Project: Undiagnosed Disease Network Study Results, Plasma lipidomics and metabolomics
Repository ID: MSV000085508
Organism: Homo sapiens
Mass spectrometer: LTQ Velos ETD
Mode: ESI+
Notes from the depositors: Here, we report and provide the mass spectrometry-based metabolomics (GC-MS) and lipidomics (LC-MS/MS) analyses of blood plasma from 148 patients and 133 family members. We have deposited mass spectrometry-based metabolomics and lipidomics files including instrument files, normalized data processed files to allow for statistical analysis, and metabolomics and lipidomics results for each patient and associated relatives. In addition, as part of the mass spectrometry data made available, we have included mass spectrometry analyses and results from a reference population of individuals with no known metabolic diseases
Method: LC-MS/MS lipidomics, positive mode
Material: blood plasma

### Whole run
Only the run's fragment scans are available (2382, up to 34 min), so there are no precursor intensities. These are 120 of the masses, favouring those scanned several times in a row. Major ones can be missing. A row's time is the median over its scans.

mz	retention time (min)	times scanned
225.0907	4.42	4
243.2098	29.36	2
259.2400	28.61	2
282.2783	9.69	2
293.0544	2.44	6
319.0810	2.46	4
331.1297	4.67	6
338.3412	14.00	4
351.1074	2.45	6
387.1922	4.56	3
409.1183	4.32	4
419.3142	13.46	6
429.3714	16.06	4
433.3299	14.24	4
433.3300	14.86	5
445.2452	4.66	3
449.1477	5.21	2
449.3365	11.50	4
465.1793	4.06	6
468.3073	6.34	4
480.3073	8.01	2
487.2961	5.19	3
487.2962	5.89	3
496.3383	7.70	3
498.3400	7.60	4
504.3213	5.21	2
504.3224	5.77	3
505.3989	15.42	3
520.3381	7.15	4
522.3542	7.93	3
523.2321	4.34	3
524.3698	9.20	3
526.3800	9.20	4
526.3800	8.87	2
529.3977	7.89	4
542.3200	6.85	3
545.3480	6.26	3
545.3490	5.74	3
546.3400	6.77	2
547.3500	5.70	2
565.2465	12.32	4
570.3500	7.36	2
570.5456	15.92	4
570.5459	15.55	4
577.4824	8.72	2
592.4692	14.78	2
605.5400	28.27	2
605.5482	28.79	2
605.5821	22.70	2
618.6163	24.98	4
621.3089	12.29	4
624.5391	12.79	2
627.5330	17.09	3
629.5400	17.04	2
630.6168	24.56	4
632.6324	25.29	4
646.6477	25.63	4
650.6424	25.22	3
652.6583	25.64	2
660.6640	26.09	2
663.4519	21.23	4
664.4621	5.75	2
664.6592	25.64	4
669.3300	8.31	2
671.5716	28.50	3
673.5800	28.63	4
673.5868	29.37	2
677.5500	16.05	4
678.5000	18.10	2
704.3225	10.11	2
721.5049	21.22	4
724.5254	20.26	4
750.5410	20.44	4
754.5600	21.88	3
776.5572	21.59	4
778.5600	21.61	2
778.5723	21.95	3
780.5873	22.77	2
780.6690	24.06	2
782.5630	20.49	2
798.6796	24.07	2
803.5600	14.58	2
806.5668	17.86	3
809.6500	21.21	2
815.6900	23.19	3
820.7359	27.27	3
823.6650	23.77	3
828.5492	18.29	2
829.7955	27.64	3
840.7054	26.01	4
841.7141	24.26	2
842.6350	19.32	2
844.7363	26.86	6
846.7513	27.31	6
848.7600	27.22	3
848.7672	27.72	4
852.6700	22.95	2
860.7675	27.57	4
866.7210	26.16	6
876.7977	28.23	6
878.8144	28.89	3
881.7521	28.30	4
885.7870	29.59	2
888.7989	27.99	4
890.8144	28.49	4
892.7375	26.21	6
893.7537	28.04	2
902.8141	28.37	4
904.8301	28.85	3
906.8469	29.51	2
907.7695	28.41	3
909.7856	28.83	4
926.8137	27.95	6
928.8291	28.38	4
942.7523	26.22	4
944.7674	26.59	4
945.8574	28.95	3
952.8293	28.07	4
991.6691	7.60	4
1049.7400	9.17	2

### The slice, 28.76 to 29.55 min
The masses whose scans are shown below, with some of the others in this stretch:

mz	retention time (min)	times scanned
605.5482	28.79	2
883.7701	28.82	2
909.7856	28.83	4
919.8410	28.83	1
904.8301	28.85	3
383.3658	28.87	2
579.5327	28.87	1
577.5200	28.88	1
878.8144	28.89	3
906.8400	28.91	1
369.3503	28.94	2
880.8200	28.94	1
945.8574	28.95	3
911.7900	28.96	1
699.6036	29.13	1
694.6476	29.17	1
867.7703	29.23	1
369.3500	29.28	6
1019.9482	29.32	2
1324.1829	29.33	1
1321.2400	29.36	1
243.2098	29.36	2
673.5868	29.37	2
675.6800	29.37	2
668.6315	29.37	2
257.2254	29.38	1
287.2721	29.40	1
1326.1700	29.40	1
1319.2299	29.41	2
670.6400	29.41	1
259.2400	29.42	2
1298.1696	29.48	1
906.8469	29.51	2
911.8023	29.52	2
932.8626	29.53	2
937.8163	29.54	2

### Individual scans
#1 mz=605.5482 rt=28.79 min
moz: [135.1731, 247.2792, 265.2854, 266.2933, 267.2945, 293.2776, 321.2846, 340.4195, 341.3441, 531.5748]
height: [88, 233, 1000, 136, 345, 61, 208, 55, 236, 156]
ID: Best ion formula, uncertain: C39H73O4+. A better scan would help confirm this.

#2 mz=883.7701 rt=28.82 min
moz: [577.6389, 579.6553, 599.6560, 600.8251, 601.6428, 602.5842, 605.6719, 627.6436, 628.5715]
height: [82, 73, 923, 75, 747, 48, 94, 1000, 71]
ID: Ion formula C55H104NaO6+; adduct and structure open. A better scan would help confirm this.

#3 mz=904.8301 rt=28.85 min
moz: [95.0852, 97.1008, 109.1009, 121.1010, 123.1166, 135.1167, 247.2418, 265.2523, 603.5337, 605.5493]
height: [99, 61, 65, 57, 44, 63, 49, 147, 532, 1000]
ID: Peaks explained: 605.5493 C39H73O4+, 603.5337 C39H71O4+. Level 3: TG 54:2 | C57H106O6 | [M+NH4]+.

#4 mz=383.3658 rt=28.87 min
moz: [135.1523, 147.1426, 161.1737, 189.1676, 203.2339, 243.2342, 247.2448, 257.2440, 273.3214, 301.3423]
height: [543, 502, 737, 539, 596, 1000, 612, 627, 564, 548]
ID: Ion formula C28H47+; adduct and structure open. A better scan would help confirm this. Much of the strong signal is not assigned to this ion.

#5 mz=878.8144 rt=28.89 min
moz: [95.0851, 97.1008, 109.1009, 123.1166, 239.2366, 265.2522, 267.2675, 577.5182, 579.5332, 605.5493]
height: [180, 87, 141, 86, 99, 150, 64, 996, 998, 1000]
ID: Fragment formulas: 605.5493 C39H73O4+, 579.5332 C37H71O4+, 577.5182 C37H69O4+, 265.2522 C18H33O+, 109.1009 C8H13+, 95.0851 C7H11+. triacylglycerol; TG 52:1; C55H104O6; [M+NH4]+. Sum composition; the individual chains are not resolved.

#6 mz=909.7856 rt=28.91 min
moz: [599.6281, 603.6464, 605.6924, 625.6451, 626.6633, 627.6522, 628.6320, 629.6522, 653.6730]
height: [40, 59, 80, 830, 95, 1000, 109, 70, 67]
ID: Appears at about the same time as scan 3, and the two masses fit one molecule, C57H106O6, as [M+NH4]+ there and [M+Na]+ here. The ion is then C57H106NaO6+.

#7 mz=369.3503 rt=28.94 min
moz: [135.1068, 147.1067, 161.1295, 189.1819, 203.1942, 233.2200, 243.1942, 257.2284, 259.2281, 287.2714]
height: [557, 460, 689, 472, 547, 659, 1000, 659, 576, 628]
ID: Best ion formula, uncertain: C27H45+. A better scan would help confirm this. Much of the strong signal is not assigned to this ion.

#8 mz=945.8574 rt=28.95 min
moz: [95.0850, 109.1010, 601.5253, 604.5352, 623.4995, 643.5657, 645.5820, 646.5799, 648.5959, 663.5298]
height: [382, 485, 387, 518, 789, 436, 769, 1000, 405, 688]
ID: Best ion formula, uncertain: C59H113N2O6+. Another ion of the same compound would help confirm this. Estimated probability 0.75.

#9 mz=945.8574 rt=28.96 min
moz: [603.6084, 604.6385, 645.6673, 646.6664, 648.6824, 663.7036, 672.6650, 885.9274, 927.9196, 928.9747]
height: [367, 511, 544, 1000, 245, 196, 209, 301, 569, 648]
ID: Best ion formula, uncertain: C59H113N2O6+. Another ion of the same compound would help confirm this.

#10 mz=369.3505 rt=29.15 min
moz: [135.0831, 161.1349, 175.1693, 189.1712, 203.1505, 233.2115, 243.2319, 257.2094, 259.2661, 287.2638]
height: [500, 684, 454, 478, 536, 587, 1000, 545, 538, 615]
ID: Best ion formula, uncertain: C27H45+. A better scan would help confirm this. Much of the strong signal is not assigned to this ion.

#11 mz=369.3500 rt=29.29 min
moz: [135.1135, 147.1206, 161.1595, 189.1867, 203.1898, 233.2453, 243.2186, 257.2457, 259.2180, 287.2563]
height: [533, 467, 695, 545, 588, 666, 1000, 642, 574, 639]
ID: Best ion formula, uncertain: C27H45+. A better scan would help confirm this. Much of the strong signal is not assigned to this ion.

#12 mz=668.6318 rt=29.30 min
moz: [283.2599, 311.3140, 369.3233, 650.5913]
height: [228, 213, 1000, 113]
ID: Best ion formula, uncertain: C45H82NO2+. A better scan would help confirm this. Much of the strong signal is not assigned to this ion.

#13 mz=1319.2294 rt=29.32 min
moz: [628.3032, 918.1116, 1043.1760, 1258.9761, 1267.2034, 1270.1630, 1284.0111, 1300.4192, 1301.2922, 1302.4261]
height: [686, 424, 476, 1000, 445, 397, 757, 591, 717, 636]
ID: Ion formula C90H160NO4+; adduct and structure open. Another ion of the same compound would help confirm this.

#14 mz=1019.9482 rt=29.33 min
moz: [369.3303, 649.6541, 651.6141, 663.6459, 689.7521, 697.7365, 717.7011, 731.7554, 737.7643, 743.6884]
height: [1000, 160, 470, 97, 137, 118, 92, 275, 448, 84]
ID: Best ion formula, uncertain: C72H123O2+. A better scan would help confirm this. Much of the strong signal is not assigned to this ion.

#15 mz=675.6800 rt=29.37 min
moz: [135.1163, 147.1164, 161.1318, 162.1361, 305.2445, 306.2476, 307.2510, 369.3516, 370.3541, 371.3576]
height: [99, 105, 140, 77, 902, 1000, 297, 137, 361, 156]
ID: By mass alone: 161.1318 C12H17+, 147.1164 C11H15+, 135.1163 C10H15+.

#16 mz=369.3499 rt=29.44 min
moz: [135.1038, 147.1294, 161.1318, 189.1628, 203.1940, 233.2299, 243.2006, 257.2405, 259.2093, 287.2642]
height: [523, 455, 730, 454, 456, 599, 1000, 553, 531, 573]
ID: By mass alone: 161.1318 C12H17+.

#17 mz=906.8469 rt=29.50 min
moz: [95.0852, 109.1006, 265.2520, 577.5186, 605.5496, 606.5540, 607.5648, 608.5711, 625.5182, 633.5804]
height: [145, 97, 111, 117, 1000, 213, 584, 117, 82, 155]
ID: Fragments: 633.5804 C41H77O4+, 607.5648 C39H75O4+, 605.5496 C39H73O4+, 95.0852 C7H11+. Lipid: TG 54:1 (C57H108O6, [M+NH4]+).

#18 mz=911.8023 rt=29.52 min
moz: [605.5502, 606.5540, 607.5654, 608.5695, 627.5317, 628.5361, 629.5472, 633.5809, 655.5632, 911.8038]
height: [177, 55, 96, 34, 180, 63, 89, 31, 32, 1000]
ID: Elutes with scan 17, and the two masses fit one molecule, C57H108O6, as [M+NH4]+ there and [M+Na]+ here. That would make the ion C57H108NaO6+.

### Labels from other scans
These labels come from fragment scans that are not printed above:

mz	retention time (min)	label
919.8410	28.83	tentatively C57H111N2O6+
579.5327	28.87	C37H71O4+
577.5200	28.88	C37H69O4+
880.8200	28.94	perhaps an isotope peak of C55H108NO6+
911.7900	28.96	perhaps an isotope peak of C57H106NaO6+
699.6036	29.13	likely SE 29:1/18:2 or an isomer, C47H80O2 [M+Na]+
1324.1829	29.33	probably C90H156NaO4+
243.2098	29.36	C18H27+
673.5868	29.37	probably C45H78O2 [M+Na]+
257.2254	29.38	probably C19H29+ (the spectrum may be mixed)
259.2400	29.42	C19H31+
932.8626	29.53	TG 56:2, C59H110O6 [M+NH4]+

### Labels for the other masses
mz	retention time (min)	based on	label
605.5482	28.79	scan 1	tentatively C39H73O4+
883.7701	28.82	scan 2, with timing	probably [M+Na]+ of the molecule that gives 878.8144 (TG 52:1)
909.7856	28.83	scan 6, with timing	probably [M+Na]+ of the molecule that gives 904.8301 (TG 54:2)
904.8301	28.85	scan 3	TG 54:2, C57H106O6 [M+NH4]+
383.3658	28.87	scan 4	probably C28H47+ (the spectrum may be mixed)
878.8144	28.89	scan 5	TG 52:1, C55H104O6 [M+NH4]+
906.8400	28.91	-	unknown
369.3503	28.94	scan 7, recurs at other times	tentatively C27H45+ (the spectrum may be mixed) (perhaps background, or a peak's tail)
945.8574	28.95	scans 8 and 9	tentatively C59H113N2O6+
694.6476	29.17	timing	probably [M+NH4]+ of the molecule that gives 699.6036 (likely SE 29:1/18:2 or an isomer)
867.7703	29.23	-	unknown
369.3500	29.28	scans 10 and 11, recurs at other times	tentatively C27H45+ (the spectrum may be mixed) (perhaps background, or a peak's tail)
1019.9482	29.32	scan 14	tentatively C72H123O2+ (the spectrum may be mixed)
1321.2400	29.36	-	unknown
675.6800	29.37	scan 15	unknown
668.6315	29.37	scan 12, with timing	probably [M+NH4]+ of the molecule that gives 673.5868 (C45H78O2)
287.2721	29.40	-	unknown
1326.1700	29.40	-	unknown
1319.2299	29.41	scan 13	probably C90H160NO4+
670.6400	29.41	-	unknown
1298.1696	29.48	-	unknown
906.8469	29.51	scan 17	TG 54:1, C57H108O6 [M+NH4]+
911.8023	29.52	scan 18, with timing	probably [M+Na]+ of the molecule that gives 906.8469 (TG 54:1)
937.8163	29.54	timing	probably [M+Na]+ of the molecule that gives 932.8626 (TG 56:2)

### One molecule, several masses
- At 28.85 min, 2 masses probably come from one molecule, TG 54:2 (C57H106O6): 904.8301 [M+NH4]+ and 909.7856 [M+Na]+.
- At 28.89 min, 2 masses probably come from one molecule, TG 52:1 (C55H104O6): 878.8144 [M+NH4]+ and 883.7701 [M+Na]+.
- At 29.13 min, 2 masses probably come from one molecule, likely SE 29:1/18:2 or an isomer (C47H80O2): 699.6036 [M+Na]+ and 694.6476 [M+NH4]+.
- At 29.37 min, 2 masses probably come from one molecule, C45H78O2: 673.5868 [M+Na]+ and 668.6315 [M+NH4]+.
- At 29.51 min, 2 masses probably come from one molecule, TG 54:1 (C57H108O6): 906.8469 [M+NH4]+ and 911.8023 [M+Na]+.
- At 29.53 min, 2 masses probably come from one molecule, TG 56:2 (C59H110O6): 932.8626 [M+NH4]+ and 937.8163 [M+Na]+.